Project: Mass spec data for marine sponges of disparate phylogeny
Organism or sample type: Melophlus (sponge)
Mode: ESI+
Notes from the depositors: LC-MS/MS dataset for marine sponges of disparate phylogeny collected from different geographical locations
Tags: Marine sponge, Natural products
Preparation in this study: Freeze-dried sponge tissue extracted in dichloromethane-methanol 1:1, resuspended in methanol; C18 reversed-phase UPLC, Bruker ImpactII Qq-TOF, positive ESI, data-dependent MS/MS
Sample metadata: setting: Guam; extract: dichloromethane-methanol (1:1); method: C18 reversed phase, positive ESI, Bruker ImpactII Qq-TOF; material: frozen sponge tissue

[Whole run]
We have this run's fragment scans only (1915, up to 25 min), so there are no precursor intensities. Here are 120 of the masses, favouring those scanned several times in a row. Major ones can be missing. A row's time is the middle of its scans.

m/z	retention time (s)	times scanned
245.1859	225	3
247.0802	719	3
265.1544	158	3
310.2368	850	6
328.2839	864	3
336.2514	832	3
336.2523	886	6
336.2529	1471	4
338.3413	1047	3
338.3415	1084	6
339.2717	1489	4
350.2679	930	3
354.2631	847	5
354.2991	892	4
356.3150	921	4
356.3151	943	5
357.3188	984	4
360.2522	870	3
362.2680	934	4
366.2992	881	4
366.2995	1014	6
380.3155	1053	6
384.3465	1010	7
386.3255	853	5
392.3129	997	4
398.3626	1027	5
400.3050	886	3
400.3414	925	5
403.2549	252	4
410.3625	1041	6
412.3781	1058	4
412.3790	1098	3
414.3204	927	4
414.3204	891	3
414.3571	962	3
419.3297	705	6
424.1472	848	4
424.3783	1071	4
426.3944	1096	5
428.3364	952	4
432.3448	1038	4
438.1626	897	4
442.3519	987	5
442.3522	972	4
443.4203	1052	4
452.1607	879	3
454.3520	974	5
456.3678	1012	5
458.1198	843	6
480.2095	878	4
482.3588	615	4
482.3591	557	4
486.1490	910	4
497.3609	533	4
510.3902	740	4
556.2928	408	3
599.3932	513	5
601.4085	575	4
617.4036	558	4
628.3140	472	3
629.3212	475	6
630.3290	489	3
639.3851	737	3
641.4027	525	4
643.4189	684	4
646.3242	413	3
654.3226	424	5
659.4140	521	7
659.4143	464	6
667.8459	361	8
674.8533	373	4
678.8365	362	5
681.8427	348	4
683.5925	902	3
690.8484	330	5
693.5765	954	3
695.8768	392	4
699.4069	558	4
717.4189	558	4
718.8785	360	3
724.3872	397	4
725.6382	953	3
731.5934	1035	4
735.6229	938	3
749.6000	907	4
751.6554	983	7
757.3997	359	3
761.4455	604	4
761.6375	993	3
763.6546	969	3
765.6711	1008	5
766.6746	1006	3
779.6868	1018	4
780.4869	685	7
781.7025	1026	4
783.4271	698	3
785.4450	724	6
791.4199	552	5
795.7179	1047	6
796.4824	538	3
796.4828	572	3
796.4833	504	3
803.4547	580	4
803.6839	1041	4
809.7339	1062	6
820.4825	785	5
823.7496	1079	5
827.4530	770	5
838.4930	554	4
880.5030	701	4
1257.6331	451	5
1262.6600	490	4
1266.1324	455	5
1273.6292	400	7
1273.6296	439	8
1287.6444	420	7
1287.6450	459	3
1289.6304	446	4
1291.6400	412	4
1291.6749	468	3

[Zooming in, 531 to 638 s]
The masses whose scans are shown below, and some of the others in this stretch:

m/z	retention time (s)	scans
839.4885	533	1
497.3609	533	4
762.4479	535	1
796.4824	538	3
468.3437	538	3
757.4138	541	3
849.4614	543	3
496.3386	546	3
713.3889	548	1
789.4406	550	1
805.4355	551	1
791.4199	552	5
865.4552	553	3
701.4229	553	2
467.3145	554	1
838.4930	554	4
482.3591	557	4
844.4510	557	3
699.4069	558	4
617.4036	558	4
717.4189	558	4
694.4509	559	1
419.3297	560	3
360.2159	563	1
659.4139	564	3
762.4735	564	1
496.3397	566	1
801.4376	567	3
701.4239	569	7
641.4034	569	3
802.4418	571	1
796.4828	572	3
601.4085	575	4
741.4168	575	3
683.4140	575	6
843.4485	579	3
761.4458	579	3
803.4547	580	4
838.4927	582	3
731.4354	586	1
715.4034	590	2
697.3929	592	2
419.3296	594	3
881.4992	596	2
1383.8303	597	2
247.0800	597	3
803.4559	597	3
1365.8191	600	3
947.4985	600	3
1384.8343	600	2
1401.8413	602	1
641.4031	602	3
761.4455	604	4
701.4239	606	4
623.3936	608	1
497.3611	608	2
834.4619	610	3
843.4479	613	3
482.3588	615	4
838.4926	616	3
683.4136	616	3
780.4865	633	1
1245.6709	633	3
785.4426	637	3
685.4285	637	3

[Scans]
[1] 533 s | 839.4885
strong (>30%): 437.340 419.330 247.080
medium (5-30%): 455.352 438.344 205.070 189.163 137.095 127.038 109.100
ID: By mass alone: 109.100 C8H13+.

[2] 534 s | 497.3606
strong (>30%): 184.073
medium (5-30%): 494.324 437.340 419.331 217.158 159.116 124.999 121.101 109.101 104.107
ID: Losses from the precursor: C2H4O2 to 437.340. By mass alone: 159.116 C12H15+, 121.101 C9H13+, 109.101 C8H13+, 104.107 C5H14NO+.

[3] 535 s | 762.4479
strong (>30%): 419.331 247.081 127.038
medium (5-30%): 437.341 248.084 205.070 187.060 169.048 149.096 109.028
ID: By mass alone: 149.096 C10H13O+.

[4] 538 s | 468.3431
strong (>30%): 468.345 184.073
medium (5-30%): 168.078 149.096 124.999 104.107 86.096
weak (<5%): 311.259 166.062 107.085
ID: A weak lead: LPC O-15:0, C23H50NO6P, [M+H]+.
Peak assignments: 86.096: C5H12N+; 104.107: C5H14NO+; 107.085: C8H11+; 124.999: C2H6O4P+; 149.096: C10H13O+; 166.062: C5H13NO3P+; 168.078: C5H15NO3P+; 184.073: C5H15NO4P+; 468.345: C23H51NO6P+ (precursor)

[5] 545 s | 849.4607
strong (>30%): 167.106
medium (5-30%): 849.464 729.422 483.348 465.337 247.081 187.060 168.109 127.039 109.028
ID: Likely formula C45H68O15 ([M+H]+, ion C45H69O15+).
Peak assignments: 109.028: C6H5O2+; 127.039: C6H7O3+; 167.106: C10H15O2+; 187.060: C8H11O5+; 247.081: C10H15O7+; 465.337: C31H45O3+; 483.348: C31H47O4+; 729.422: C41H61O11+; 849.464: C45H69O15+ (precursor)

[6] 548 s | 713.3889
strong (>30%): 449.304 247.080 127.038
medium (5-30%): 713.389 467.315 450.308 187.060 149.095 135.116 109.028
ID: Candidate ion formulas, none certain: C40H57O11+, score 0.78; C41H53N4O7+, score 0.12. Top candidate: [M+H]+ of C40H56O11. Assuming C40H57O11+: fragment formulas: 467.315 C30H43O4+, 449.304 C30H41O3+, 247.080 C10H15O7+, 187.060 C8H11O5+, 149.095 C10H13O+, 135.116 C10H15+, 127.038 C6H7O3+, 109.028 C6H5O2+.

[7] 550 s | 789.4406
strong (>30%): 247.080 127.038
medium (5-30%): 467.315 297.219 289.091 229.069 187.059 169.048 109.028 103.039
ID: Best ion formula, uncertain: C43H65O13+.
Peak assignments: 103.039: C4H7O3+; 109.028: C6H5O2+; 127.038: C6H7O3+; 169.048: C8H9O4+; 187.059: C8H11O5+; 229.069: C10H13O6+; 247.080: C10H15O7+; 289.091: C12H17O8+; 297.219: C21H29O+; 467.315: C30H43O4+

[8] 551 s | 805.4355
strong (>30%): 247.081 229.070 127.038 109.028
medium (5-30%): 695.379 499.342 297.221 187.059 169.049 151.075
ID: Best ion formula, uncertain: C43H65O14+.
Peak assignments: 109.028: C6H5O2+; 127.038: C6H7O3+; 151.075: C9H11O2+; 169.049: C8H9O4+; 187.059: C8H11O5+; 229.070: C10H13O6+; 247.081: C10H15O7+; 297.221: C21H29O+; 499.342: C31H47O5+; 695.379: C40H55O10+

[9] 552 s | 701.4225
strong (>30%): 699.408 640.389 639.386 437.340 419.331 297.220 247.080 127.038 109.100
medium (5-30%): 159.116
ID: Composition C40H61O10+; not identified further.
Peak assignments: 109.100: C8H13+; 127.038: C6H7O3+; 159.116: C12H15+; 247.080: C10H15O7+; 297.220: C21H29O+; 419.331: C30H43O+; 437.340: C30H45O2+; 639.386: C38H55O8+ (loss of C2H6O2)

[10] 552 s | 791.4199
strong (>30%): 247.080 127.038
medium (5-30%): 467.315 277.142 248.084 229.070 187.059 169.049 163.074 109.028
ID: Likely formula C42H62O14 ([M+H]+, ion C42H63O14+).
Peak assignments: 109.028: C6H5O2+; 127.038: C6H7O3+; 163.074: C10H11O2+; 169.049: C8H9O4+; 187.059: C8H11O5+; 229.070: C10H13O6+; 247.080: C10H15O7+; 277.142: C16H21O4+; 467.315: C30H43O4+

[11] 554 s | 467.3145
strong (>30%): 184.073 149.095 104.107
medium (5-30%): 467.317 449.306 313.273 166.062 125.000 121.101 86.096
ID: By mass alone: 121.101 C9H13+, 104.107 C5H14NO+, 86.096 C5H12N+.

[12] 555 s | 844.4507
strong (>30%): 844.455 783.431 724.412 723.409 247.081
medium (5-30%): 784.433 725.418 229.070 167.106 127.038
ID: Likely formula C44H68O14 ([M+Na]+, ion C44H68NaO14+). Class: Prenol lipids. What was isolated is the M+1 isotope of that ion.

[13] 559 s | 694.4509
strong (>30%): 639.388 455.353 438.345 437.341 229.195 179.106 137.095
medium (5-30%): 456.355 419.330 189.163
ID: Best ion formula, uncertain: C38H64NO10+.
Peak assignments: 137.095: C9H13O+; 179.106: C11H15O2+; 189.163: C14H21+; 229.195: C17H25+; 437.341: C30H45O2+; 455.353: C30H47O3+

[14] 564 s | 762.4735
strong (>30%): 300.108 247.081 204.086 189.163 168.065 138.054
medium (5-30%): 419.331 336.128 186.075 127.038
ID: Best ion formula, uncertain: C42H68NO11+.
Peak assignments: 127.038: C6H7O3+; 138.054: C7H8NO2+; 168.065: C8H10NO3+; 186.075: C8H12NO4+; 189.163: C14H21+; 204.086: C8H14NO5+; 247.081: C10H15O7+; 300.108: C13H18NO7+; 336.128: C13H22NO9+; 419.331: C30H43O+

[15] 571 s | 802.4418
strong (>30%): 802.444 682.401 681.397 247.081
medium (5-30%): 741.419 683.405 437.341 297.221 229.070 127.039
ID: By mass alone: 127.039 C6H7O3+.

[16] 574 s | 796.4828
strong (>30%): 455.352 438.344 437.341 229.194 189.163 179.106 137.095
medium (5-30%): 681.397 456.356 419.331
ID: Likely formula C42H66O13 ([M+NH4]+, ion C42H70NO13+).
Peak assignments: 137.095: C9H13O+; 179.106: C11H15O2+; 189.163: C14H21+; 229.194: C17H25+; 419.331: C30H43O+; 437.341: C30H45O2+; 455.352: C30H47O3+; 681.397: C40H57O9+

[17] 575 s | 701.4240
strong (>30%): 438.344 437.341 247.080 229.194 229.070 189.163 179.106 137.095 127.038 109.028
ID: Likely formula C40H60O10 ([M+H]+, ion C40H61O10+).
Peak assignments: 109.028: C6H5O2+; 127.038: C6H7O3+; 137.095: C9H13O+; 179.106: C11H15O2+; 189.163: C14H21+; 229.070: C10H13O6+; 229.194: C17H25+; 247.080: C10H15O7+; 437.341: C30H45O2+

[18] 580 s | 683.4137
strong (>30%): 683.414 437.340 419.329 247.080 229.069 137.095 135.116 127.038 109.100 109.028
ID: Best ion formula, uncertain: C40H59O9+.
Peak assignments: 109.028: C6H5O2+; 109.100: C8H13+; 127.038: C6H7O3+; 135.116: C10H15+; 137.095: C9H13O+; 229.069: C10H13O6+; 247.080: C10H15O7+; 419.329: C30H43O+; 437.340: C30H45O2+; 683.414: C40H59O9+ (precursor)

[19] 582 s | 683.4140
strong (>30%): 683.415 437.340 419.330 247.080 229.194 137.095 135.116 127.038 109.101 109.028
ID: Best ion formula, uncertain: C40H59O9+.
Peak assignments: 109.028: C6H5O2+; 109.101: C8H13+; 127.038: C6H7O3+; 135.116: C10H15+; 137.095: C9H13O+; 229.194: C17H25+; 247.080: C10H15O7+; 419.330: C30H43O+; 437.340: C30H45O2+; 683.415: C40H59O9+ (precursor)

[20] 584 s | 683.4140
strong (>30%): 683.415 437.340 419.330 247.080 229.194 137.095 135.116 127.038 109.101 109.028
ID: Best ion formula, uncertain: C40H59O9+.
Peak assignments: 109.028: C6H5O2+; 109.101: C8H13+; 127.038: C6H7O3+; 135.116: C10H15+; 137.095: C9H13O+; 229.194: C17H25+; 247.080: C10H15O7+; 419.330: C30H43O+; 437.340: C30H45O2+; 683.415: C40H59O9+ (precursor)

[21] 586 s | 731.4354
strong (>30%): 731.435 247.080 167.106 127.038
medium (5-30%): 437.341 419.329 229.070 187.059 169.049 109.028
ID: Best ion formula, uncertain: C41H63O11+.
Peak assignments: 109.028: C6H5O2+; 127.038: C6H7O3+; 167.106: C10H15O2+; 169.049: C8H9O4+; 187.059: C8H11O5+; 229.070: C10H13O6+; 247.080: C10H15O7+; 419.329: C30H43O+; 437.341: C30H45O2+; 731.435: C41H63O11+ (precursor)

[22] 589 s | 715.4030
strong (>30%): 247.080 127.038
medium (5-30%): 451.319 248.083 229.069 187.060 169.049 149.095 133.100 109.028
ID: Best ion formula, uncertain: C40H59O11+.
Peak assignments: 109.028: C6H5O2+; 127.038: C6H7O3+; 133.100: C10H13+; 149.095: C10H13O+; 169.049: C8H9O4+; 187.060: C8H11O5+; 229.069: C10H13O6+; 247.080: C10H15O7+; 451.319: C30H43O3+

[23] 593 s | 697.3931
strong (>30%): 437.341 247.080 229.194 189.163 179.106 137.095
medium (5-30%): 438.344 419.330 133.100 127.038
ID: Candidate ion formulas, none certain: C40H57O10+, score 0.64. Top candidate: [M+H]+ of C40H56O10. Assuming C40H57O10+: fragments: 437.341 C30H45O2+, 419.330 C30H43O+, 247.080 C10H15O7+, 229.194 C17H25+, 189.163 C14H21+, 179.106 C11H15O2+, 137.095 C9H13O+, 133.100 C10H13+, 127.038 C6H7O3+.

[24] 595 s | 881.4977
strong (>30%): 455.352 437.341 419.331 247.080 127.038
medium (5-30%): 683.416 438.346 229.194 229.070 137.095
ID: Not annotated.

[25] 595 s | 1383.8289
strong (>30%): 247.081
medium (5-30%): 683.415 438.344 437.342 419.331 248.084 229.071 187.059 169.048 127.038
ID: No confident match or formula.

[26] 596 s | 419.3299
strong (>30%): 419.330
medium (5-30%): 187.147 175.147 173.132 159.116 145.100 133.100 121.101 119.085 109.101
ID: Best ion formula, uncertain: C30H43O+.
Peak assignments: 109.101: C8H13+; 119.085: C9H11+; 121.101: C9H13+; 133.100: C10H13+; 145.100: C11H13+; 159.116: C12H15+; 173.132: C13H17+; 175.147: C13H19+; 187.147: C14H19+; 419.330: C30H43O+ (precursor)

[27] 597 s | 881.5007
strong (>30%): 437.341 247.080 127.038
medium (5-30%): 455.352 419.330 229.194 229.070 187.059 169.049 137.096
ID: No confident match or formula.

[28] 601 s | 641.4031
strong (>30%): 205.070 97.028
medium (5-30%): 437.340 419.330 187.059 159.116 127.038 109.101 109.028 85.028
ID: Best ion formula, uncertain: C38H57O8+.
Peak assignments: 85.028: C4H5O2+; 97.028: C5H5O2+; 109.028: C6H5O2+; 109.101: C8H13+; 127.038: C6H7O3+; 159.116: C12H15+; 187.059: C8H11O5+; 205.070: C8H13O6+; 419.330: C30H43O+; 437.340: C30H45O2+

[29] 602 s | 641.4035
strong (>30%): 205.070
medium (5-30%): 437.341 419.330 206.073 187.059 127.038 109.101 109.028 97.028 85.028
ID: Best ion formula, uncertain: C38H57O8+.
Peak assignments: 85.028: C4H5O2+; 97.028: C5H5O2+; 109.028: C6H5O2+; 109.101: C8H13+; 127.038: C6H7O3+; 187.059: C8H11O5+; 205.070: C8H13O6+; 419.330: C30H43O+; 437.341: C30H45O2+

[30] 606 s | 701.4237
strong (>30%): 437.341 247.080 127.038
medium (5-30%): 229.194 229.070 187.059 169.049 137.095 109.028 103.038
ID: Likely formula C40H60O10 ([M+H]+, ion C40H61O10+).
Peak assignments: 103.038: C4H7O3+; 109.028: C6H5O2+; 127.038: C6H7O3+; 137.095: C9H13O+; 169.049: C8H9O4+; 187.059: C8H11O5+; 229.070: C10H13O6+; 229.194: C17H25+; 247.080: C10H15O7+; 437.341: C30H45O2+

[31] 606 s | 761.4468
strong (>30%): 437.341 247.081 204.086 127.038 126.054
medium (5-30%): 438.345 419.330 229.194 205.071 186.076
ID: Likely formula C42H64O12 ([M+H]+, ion C42H65O12+). Class: Prenol lipids.
Peak assignments: 127.038: C6H7O3+; 205.071: C8H13O6+; 229.194: C17H25+; 247.081: C10H15O7+; 419.330: C30H43O+; 437.341: C30H45O2+

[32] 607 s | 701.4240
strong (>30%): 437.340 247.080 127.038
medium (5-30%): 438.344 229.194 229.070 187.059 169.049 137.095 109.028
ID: Likely formula C40H60O10 ([M+H]+, ion C40H61O10+).
Peak assignments: 109.028: C6H5O2+; 127.038: C6H7O3+; 137.095: C9H13O+; 169.049: C8H9O4+; 187.059: C8H11O5+; 229.070: C10H13O6+; 229.194: C17H25+; 247.080: C10H15O7+; 437.340: C30H45O2+

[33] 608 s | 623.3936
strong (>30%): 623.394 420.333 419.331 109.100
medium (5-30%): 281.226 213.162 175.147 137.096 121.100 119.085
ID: Best ion formula, uncertain: C38H55O7+. Another ion of the same compound would help confirm this.
Peak assignments: 109.100: C8H13+; 119.085: C9H11+; 121.100: C9H13+; 137.096: C9H13O+; 175.147: C13H19+; 213.162: C16H21+; 281.226: C21H29+; 419.331: C30H43O+; 623.394: C38H55O7+ (precursor)

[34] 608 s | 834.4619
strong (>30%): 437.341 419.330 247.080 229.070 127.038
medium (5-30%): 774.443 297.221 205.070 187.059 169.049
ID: Losses from the precursor: C2H4O2 to 774.443.

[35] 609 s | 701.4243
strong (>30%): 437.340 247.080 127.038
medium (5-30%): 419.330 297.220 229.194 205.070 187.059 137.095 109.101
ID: Likely formula C40H60O10 ([M+H]+, ion C40H61O10+).
Peak assignments: 109.101: C8H13+; 127.038: C6H7O3+; 137.095: C9H13O+; 187.059: C8H11O5+; 205.070: C8H13O6+; 229.194: C17H25+; 247.080: C10H15O7+; 297.220: C21H29O+; 419.330: C30H43O+; 437.340: C30H45O2+

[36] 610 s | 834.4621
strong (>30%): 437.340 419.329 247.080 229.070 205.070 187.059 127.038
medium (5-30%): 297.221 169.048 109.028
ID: Unknown.

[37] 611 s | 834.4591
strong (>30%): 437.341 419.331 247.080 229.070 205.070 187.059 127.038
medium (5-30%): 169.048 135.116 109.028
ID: By mass alone: 135.116 C10H15+.

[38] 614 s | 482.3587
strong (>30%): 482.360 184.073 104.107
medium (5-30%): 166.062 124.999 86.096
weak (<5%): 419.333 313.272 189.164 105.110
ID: Likely the lipid LPC O-16:0 (C24H52NO6P, [M+H]+).
Peak assignments: 86.096: C5H12N+; 104.107: C5H14NO+; 124.999: C2H6O4P+; 166.062: C5H13NO3P+; 184.073: C5H15NO4P+; 189.164: C14H21+; 313.272: C19H37O3+; 482.360: C24H53NO6P+ (precursor)

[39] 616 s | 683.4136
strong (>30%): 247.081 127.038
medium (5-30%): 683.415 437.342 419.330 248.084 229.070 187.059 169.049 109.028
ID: Best ion formula, uncertain: C40H59O9+.
Peak assignments: 109.028: C6H5O2+; 127.038: C6H7O3+; 169.049: C8H9O4+; 187.059: C8H11O5+; 229.070: C10H13O6+; 247.081: C10H15O7+; 419.330: C30H43O+; 437.342: C30H45O2+; 683.415: C40H59O9+ (precursor)

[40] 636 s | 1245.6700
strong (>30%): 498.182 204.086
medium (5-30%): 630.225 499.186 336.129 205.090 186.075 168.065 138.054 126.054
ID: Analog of Sarasinoside G (CC(=O)NC1C(OC2COC(OC3CCC4(C)C5=CCC6(C)C(C(C)CC(=O)C=C(C)C)CCC6(C)C5CCC4C3(C)C)C(OC3OC(COC4OCC(O)C(O)C4OC4OC(CO)C(O)C(O)C4O)C(O)C(O)C3NC(C)=O)C2O)OC(CO)C(O)C1O); mass difference -27.9949, -CO. Formula C61H100N2O24, [M+H]+.
Peak assignments: 126.054: C6H8NO2+; 138.054: C7H8NO2+; 168.065: C8H10NO3+; 186.075: C8H12NO4+; 204.086: C8H14NO5+; 336.129: C13H22NO9+

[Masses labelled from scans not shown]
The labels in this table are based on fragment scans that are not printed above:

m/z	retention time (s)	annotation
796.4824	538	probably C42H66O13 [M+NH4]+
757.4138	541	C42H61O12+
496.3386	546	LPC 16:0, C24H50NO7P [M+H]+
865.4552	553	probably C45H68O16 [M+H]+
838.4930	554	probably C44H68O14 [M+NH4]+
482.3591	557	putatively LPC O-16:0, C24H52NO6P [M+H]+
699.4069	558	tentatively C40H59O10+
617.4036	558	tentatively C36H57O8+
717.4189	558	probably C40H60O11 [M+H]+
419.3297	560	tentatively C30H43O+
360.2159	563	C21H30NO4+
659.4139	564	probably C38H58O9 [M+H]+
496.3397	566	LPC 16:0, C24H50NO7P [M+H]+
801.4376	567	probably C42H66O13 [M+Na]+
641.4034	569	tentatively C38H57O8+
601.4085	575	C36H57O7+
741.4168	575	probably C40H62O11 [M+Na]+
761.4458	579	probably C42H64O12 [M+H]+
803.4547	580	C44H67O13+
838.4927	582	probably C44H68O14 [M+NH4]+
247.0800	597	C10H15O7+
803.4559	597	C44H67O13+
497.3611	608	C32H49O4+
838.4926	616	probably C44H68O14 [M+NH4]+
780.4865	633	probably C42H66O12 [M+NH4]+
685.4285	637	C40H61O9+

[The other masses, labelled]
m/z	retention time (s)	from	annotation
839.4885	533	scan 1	not assigned
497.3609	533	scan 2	not assigned
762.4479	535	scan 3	not assigned
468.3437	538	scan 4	tentatively LPC O-15:0, C23H50NO6P [M+H]+
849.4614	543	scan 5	probably C45H68O15 [M+H]+
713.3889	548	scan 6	not assigned
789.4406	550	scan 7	tentatively C43H65O13+
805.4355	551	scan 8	tentatively C43H65O14+
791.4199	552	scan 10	probably C42H62O14 [M+H]+
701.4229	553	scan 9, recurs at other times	C40H61O10+ (perhaps background, or a peak's tail)
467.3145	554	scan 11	not assigned
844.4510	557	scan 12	perhaps an isotope peak of C44H68NaO14+
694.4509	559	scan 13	tentatively C38H64NO10+
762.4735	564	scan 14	tentatively C42H68NO11+
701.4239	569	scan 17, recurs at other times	probably C40H60O10 [M+H]+ (perhaps background, or a peak's tail)
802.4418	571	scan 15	not assigned
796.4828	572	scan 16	probably C42H66O13 [M+NH4]+
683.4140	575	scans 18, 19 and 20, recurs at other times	tentatively C40H59O9+ (perhaps background, or a peak's tail)
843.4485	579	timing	probably [M+Na]+ of the molecule that gives 838.4927 (C44H68O14)
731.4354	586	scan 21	tentatively C41H63O11+
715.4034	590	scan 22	tentatively C40H59O11+
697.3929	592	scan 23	not assigned
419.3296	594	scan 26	tentatively C30H43O+
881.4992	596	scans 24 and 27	not assigned
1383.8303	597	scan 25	not assigned
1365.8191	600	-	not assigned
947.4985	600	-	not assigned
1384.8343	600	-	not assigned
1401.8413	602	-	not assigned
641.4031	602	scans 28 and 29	tentatively C38H57O8+
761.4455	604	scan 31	probably C42H64O12 [M+H]+
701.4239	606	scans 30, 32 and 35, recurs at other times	probably C40H60O10 [M+H]+ (perhaps background, or a peak's tail)
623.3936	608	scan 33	tentatively C38H55O7+
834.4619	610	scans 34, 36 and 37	not assigned
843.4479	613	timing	probably [M+Na]+ of the molecule that gives 838.4926 (C44H68O14)
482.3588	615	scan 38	likely LPC O-16:0, C24H52NO6P [M+H]+
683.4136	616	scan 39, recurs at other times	tentatively C40H59O9+ (perhaps background, or a peak's tail)
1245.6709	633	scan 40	probably C61H100N2O24 [M+H]+
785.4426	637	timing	probably [M+Na]+ of the molecule that gives 780.4865 (C42H66O12)

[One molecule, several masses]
- At 582 s, 2 masses probably come from one molecule, C44H68O14: 838.4927 [M+NH4]+ and 843.4485 [M+Na]+.
- At 616 s, 2 masses probably come from one molecule, C44H68O14: 838.4926 [M+NH4]+ and 843.4479 [M+Na]+.
- At 633 s, 2 masses probably come from one molecule, C42H66O12: 780.4865 [M+NH4]+ and 785.4426 [M+Na]+.